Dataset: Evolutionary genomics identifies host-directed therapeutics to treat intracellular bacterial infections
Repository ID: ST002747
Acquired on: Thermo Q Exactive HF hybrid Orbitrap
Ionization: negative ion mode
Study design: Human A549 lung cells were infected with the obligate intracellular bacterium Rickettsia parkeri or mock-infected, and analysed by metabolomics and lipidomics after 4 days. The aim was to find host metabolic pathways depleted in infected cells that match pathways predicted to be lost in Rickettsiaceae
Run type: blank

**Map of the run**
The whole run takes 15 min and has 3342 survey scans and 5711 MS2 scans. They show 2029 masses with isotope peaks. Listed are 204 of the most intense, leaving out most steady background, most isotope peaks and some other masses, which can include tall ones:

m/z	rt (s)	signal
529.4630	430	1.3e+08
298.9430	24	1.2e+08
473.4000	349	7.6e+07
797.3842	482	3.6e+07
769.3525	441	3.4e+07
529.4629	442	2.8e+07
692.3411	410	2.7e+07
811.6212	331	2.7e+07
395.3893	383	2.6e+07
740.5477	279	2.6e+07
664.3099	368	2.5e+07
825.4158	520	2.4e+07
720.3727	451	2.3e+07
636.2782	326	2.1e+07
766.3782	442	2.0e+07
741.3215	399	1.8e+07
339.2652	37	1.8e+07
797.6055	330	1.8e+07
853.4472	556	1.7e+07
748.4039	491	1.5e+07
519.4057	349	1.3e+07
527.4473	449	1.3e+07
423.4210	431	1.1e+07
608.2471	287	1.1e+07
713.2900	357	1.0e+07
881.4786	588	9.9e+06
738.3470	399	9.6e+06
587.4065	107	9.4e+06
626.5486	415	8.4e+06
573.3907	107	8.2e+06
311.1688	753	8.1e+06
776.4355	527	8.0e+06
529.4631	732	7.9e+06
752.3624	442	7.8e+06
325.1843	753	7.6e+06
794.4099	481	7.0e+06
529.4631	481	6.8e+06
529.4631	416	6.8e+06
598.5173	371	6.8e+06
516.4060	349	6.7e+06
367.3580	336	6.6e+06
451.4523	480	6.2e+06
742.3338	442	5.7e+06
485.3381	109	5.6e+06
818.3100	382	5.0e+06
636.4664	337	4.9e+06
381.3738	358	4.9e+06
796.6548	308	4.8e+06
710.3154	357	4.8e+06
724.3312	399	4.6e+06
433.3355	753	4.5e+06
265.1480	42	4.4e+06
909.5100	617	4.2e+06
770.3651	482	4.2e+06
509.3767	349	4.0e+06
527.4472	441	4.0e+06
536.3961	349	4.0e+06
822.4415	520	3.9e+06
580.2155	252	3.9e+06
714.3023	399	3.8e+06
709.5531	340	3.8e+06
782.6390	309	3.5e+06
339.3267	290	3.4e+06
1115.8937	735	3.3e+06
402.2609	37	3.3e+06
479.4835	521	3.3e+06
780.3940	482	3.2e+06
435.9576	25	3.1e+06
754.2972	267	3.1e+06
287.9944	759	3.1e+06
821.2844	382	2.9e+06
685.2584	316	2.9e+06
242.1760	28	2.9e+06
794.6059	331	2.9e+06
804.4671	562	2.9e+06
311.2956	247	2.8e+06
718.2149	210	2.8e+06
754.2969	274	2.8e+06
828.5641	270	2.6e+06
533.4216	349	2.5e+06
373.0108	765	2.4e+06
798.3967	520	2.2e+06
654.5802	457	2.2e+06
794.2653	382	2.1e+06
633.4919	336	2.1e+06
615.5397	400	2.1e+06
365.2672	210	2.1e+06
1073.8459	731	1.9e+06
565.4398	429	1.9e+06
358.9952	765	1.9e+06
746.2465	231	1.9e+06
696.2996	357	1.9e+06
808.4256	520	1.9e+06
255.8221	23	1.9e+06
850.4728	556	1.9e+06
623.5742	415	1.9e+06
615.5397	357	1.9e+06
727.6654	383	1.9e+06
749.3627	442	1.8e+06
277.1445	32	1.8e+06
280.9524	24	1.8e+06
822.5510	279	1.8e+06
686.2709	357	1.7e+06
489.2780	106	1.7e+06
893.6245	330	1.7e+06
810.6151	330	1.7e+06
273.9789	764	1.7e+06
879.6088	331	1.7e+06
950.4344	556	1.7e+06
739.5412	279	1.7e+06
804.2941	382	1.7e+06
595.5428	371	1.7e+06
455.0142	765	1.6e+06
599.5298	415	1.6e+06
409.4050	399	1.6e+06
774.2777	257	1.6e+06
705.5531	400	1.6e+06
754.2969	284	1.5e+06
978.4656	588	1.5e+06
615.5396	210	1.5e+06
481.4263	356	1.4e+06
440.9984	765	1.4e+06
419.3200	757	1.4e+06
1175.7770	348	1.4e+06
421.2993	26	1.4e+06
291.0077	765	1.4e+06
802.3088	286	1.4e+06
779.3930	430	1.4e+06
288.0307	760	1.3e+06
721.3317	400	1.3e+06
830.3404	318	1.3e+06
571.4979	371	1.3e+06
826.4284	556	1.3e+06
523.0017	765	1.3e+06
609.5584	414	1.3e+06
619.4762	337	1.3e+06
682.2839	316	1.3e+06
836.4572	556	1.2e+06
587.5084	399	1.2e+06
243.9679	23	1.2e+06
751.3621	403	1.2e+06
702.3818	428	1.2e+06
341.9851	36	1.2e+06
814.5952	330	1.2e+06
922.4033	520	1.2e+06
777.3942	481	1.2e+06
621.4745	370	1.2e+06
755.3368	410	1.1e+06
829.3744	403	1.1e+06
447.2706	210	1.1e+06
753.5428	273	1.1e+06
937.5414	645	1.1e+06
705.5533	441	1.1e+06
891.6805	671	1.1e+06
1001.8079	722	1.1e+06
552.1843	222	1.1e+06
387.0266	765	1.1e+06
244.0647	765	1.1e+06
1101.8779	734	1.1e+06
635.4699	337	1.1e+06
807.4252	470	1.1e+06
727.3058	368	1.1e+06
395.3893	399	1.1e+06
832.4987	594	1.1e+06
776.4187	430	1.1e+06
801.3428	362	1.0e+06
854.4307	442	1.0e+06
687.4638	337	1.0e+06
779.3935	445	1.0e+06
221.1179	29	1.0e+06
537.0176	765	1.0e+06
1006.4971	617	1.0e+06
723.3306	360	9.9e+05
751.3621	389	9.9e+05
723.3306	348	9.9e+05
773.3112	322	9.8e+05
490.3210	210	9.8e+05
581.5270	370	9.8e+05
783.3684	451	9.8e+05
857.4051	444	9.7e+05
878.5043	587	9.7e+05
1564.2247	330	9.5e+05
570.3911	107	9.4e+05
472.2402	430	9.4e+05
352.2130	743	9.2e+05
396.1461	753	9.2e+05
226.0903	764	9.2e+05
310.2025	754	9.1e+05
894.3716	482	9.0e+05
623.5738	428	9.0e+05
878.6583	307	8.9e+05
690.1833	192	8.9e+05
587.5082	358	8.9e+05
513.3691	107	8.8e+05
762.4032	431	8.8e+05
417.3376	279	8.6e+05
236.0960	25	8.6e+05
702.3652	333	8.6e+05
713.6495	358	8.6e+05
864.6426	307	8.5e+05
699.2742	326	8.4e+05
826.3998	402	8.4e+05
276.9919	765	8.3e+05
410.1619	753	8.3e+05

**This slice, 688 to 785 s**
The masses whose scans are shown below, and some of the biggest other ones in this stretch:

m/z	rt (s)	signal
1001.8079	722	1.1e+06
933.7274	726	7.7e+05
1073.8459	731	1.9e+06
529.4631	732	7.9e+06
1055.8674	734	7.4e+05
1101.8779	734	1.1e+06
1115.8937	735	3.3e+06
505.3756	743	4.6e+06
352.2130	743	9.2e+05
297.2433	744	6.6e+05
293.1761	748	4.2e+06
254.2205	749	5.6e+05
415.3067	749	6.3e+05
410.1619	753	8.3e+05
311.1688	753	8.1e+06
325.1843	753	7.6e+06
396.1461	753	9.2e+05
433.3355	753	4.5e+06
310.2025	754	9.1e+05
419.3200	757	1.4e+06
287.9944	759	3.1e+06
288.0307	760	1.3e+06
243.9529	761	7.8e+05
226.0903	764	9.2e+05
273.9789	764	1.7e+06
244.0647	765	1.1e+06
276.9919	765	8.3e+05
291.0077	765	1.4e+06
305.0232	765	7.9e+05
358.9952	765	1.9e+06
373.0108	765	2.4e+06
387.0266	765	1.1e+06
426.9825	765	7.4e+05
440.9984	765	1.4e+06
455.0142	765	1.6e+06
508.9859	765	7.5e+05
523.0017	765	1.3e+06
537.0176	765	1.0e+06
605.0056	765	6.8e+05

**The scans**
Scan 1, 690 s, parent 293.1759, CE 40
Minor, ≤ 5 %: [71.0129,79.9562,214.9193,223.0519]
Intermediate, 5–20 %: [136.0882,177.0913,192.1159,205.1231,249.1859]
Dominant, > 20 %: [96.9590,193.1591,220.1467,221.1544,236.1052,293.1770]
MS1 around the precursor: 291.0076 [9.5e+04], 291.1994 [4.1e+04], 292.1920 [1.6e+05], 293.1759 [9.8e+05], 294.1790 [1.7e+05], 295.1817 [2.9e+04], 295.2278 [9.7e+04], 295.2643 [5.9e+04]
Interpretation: Level 4: C17H25O4-.
Assigned peaks: 293.1770 C17H25O4- (precursor); 249.1859 C16H25O2- (CO2 lost); 236.1052 C13H16O4-•; 221.1544 C14H21O2- (C3H4O2 lost); 220.1467 C14H20O2-•; 205.1231 C13H17O2- (C4H8O2 lost); 193.1591 C13H21O- (C4H4O3 lost); 192.1159 C12H16O2-•; 177.0913 C11H13O2- (C6H12O2 lost); 71.0129 C3H3O2-

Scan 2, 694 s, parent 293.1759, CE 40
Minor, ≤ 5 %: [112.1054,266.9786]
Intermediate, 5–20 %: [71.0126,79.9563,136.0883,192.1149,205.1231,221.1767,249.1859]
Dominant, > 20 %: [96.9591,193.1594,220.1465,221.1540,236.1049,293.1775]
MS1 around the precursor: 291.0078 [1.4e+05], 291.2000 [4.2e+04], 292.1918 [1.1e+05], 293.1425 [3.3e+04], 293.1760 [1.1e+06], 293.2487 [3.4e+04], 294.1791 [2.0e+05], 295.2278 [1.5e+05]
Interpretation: Formula only (level 4): ion C17H25O4-; adduct uncertain.
Assigned peaks: 293.1775 C17H25O4- (precursor); 249.1859 C16H25O2- (CO2 lost); 236.1049 C13H16O4-•; 221.1540 C14H21O2- (C3H4O2 lost); 220.1465 C14H20O2-•; 205.1231 C13H17O2- (C4H8O2 lost); 193.1594 C13H21O- (C4H4O3 lost); 192.1149 C12H16O2-•

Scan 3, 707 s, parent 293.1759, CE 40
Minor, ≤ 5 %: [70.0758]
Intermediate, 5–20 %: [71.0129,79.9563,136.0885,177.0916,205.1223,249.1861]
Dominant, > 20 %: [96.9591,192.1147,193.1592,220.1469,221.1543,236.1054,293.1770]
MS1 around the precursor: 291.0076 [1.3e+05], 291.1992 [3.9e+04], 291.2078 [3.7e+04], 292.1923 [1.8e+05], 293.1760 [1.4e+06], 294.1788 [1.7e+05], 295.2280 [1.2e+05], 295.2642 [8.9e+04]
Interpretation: Formula only (level 4): ion C17H25O4-; adduct uncertain.
Assigned peaks: 293.1770 C17H25O4- (precursor); 249.1861 C16H25O2- (CO2 lost); 236.1054 C13H16O4-•; 221.1543 C14H21O2- (C3H4O2 lost); 220.1469 C14H20O2-•; 193.1592 C13H21O- (C4H4O3 lost); 192.1147 C12H16O2-•; 177.0916 C11H13O2- (C6H12O2 lost); 136.0885 C9H12O-•

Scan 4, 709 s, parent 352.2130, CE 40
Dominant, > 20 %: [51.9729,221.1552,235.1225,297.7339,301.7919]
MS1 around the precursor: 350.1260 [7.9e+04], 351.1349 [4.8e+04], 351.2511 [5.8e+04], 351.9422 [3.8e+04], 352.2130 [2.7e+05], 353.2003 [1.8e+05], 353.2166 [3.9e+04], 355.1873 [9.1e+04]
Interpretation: Ion formula probably C19H30NO5-. This scan alone may not settle the call. Much of the strong signal is not assigned to this ion.

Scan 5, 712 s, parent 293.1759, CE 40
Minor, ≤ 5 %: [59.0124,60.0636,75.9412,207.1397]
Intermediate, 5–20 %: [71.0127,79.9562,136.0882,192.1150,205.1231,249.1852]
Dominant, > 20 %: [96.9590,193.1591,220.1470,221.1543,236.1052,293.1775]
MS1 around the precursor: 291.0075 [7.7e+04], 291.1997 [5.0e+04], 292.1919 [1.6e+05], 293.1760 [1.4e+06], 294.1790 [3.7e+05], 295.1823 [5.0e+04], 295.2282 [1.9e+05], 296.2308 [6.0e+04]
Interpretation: Precursor ion composition C17H25O4-; no structure assigned.
Assigned peaks: 293.1775 C17H25O4- (precursor); 249.1852 C16H25O2- (CO2 lost); 236.1052 C13H16O4-•; 221.1543 C14H21O2- (C3H4O2 lost); 220.1470 C14H20O2-•; 205.1231 C13H17O2- (C4H8O2 lost); 193.1591 C13H21O- (C4H4O3 lost); 192.1150 C12H16O2-•

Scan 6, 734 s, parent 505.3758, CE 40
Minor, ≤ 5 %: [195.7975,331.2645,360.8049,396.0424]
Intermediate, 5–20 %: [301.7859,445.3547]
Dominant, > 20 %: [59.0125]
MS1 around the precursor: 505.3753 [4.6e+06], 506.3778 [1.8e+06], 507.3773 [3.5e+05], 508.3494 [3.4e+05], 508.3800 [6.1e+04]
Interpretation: Tentative formulas, best first: C28H49N4O4-, score 0.33.

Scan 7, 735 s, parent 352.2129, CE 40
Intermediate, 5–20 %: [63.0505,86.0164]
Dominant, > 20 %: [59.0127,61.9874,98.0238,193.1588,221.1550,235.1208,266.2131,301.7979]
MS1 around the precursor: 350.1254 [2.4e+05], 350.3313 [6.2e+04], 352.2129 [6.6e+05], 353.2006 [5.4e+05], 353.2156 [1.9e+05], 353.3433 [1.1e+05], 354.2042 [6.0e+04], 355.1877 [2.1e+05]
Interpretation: Ion formula probably C19H30NO5-. This scan alone may not settle the call.

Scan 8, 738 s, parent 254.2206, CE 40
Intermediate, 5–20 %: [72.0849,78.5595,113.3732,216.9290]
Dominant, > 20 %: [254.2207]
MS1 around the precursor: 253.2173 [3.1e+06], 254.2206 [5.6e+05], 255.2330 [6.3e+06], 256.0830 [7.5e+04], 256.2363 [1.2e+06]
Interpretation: Ion formula probably C16H29O2-. What was isolated is the M+1 isotope of that ion.

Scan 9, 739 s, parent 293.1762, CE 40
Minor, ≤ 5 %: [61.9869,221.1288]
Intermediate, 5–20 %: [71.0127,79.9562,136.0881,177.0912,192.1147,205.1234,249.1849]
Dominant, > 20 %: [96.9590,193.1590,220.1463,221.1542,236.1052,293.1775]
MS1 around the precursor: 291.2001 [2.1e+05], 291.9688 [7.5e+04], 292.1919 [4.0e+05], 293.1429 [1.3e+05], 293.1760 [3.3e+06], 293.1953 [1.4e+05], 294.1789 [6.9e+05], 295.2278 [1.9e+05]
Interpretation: Tentative formulas, best first: C17H25O4-, score 0.90. If C17H25O4-: fragment formulas: 221.1542 C14H21O2-, 205.1234 C13H17O2-, 193.1590 C13H21O-, 177.0912 C11H13O2-. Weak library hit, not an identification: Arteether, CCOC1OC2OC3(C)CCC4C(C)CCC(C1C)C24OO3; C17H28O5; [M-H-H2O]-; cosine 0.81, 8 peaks.

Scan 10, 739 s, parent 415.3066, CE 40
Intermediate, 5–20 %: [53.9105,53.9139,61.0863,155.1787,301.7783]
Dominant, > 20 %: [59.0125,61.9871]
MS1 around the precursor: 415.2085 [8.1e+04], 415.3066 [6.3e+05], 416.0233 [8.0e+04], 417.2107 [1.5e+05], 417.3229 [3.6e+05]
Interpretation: Ion formula probably C23H43O6-. This scan alone may not settle the call. Much of the strong signal is not assigned to this ion.

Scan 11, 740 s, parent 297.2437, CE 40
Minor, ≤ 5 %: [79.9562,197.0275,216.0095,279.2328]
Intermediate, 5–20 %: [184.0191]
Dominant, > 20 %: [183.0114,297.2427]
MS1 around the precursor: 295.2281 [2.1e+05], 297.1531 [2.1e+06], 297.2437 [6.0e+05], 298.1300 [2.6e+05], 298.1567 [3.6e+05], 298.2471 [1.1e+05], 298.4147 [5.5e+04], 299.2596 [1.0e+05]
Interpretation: C18H33O3-; most likely C18H34O3 as [M-H]-. No structure assigned. The spectrum may be mixed.

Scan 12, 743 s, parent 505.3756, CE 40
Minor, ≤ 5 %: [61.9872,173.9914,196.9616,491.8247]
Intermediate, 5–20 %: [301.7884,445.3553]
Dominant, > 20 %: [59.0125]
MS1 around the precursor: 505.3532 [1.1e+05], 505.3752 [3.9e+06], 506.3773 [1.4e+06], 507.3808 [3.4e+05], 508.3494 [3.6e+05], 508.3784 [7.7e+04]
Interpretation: Tentative formulas, best first: C28H49N4O4-, score 0.28.

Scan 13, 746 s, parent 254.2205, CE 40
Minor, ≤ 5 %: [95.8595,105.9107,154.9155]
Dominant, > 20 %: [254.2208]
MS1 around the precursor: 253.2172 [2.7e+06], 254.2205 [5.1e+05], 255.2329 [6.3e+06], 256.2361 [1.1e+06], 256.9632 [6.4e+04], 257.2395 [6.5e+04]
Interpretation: Composition C16H29O2-; not identified further. What was isolated is the M+1 isotope of that ion.

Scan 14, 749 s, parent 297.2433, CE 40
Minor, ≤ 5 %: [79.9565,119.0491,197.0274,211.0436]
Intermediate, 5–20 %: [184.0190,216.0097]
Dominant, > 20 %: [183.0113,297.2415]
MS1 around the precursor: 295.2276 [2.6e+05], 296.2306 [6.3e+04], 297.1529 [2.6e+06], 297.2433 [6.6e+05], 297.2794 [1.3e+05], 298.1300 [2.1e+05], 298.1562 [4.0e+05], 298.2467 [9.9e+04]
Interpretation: C18H33O3-; most likely C18H34O3 as [M-H]-. No structure assigned. The spectrum may be mixed.

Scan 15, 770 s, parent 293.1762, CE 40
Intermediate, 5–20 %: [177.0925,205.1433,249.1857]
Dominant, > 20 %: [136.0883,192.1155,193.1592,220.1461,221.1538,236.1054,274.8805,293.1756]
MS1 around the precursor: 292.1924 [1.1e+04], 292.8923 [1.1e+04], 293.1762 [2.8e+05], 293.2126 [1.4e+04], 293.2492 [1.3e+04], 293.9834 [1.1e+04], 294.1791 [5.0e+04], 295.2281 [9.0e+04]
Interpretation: Neutral losses: CO2 to 249.1857.

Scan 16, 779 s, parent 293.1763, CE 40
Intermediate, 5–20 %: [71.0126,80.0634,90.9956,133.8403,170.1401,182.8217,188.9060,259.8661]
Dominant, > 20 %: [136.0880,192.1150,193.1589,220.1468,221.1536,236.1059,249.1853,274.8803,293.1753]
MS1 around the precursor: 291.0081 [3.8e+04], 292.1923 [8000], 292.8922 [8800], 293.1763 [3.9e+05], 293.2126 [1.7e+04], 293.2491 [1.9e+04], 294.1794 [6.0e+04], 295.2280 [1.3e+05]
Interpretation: Ion formula probably C17H25O4-. This spectrum alone may not be enough to confirm it.
Assigned peaks: 293.1753 C17H25O4- (precursor); 249.1853 C16H25O2- (CO2 lost); 236.1059 C13H16O4-•; 220.1468 C14H20O2-•; 193.1589 C13H21O- (C4H4O3 lost); 192.1150 C12H16O2-•

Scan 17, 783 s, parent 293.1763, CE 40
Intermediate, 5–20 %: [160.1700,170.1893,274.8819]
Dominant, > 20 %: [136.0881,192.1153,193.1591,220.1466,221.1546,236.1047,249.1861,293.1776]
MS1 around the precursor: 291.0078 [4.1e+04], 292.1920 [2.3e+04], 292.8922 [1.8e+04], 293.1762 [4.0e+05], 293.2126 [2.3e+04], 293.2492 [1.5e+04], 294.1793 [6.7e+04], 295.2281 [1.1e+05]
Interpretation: Neutral losses: CO2 to 249.1861. Tentative formulas, best first: C17H25O4-, score 0.87. If C17H25O4-: fragments: 249.1861 C16H25O2-, 221.1546 C14H21O2-, 193.1591 C13H21O-. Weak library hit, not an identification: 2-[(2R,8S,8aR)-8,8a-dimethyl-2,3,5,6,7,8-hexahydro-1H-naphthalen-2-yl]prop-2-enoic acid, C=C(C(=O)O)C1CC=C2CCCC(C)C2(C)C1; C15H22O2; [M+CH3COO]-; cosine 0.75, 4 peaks.

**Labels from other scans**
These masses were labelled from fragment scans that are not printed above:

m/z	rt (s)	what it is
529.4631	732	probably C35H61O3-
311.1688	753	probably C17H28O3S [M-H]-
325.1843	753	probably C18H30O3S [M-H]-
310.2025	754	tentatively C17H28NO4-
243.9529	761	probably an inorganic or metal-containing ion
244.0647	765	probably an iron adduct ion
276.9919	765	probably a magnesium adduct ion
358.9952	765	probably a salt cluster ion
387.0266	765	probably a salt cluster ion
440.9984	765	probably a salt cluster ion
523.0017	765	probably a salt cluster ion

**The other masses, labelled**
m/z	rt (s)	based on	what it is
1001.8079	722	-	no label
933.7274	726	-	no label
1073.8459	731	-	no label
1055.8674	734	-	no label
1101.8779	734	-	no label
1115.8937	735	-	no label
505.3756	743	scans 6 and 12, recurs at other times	no label (perhaps background, or a peak's tail)
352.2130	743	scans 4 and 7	tentatively C19H30NO5- (the spectrum may be mixed)
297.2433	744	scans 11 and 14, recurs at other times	probably C18H34O3 [M-H]- (the spectrum may be mixed) (perhaps background, or a peak's tail)
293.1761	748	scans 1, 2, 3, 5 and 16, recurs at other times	C17H25O4- (perhaps background, or a peak's tail)
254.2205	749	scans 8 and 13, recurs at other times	perhaps an isotope peak of C16H29O2- (perhaps background, or a peak's tail)
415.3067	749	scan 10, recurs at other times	tentatively C23H43O6- (the spectrum may be mixed) (perhaps background, or a peak's tail)
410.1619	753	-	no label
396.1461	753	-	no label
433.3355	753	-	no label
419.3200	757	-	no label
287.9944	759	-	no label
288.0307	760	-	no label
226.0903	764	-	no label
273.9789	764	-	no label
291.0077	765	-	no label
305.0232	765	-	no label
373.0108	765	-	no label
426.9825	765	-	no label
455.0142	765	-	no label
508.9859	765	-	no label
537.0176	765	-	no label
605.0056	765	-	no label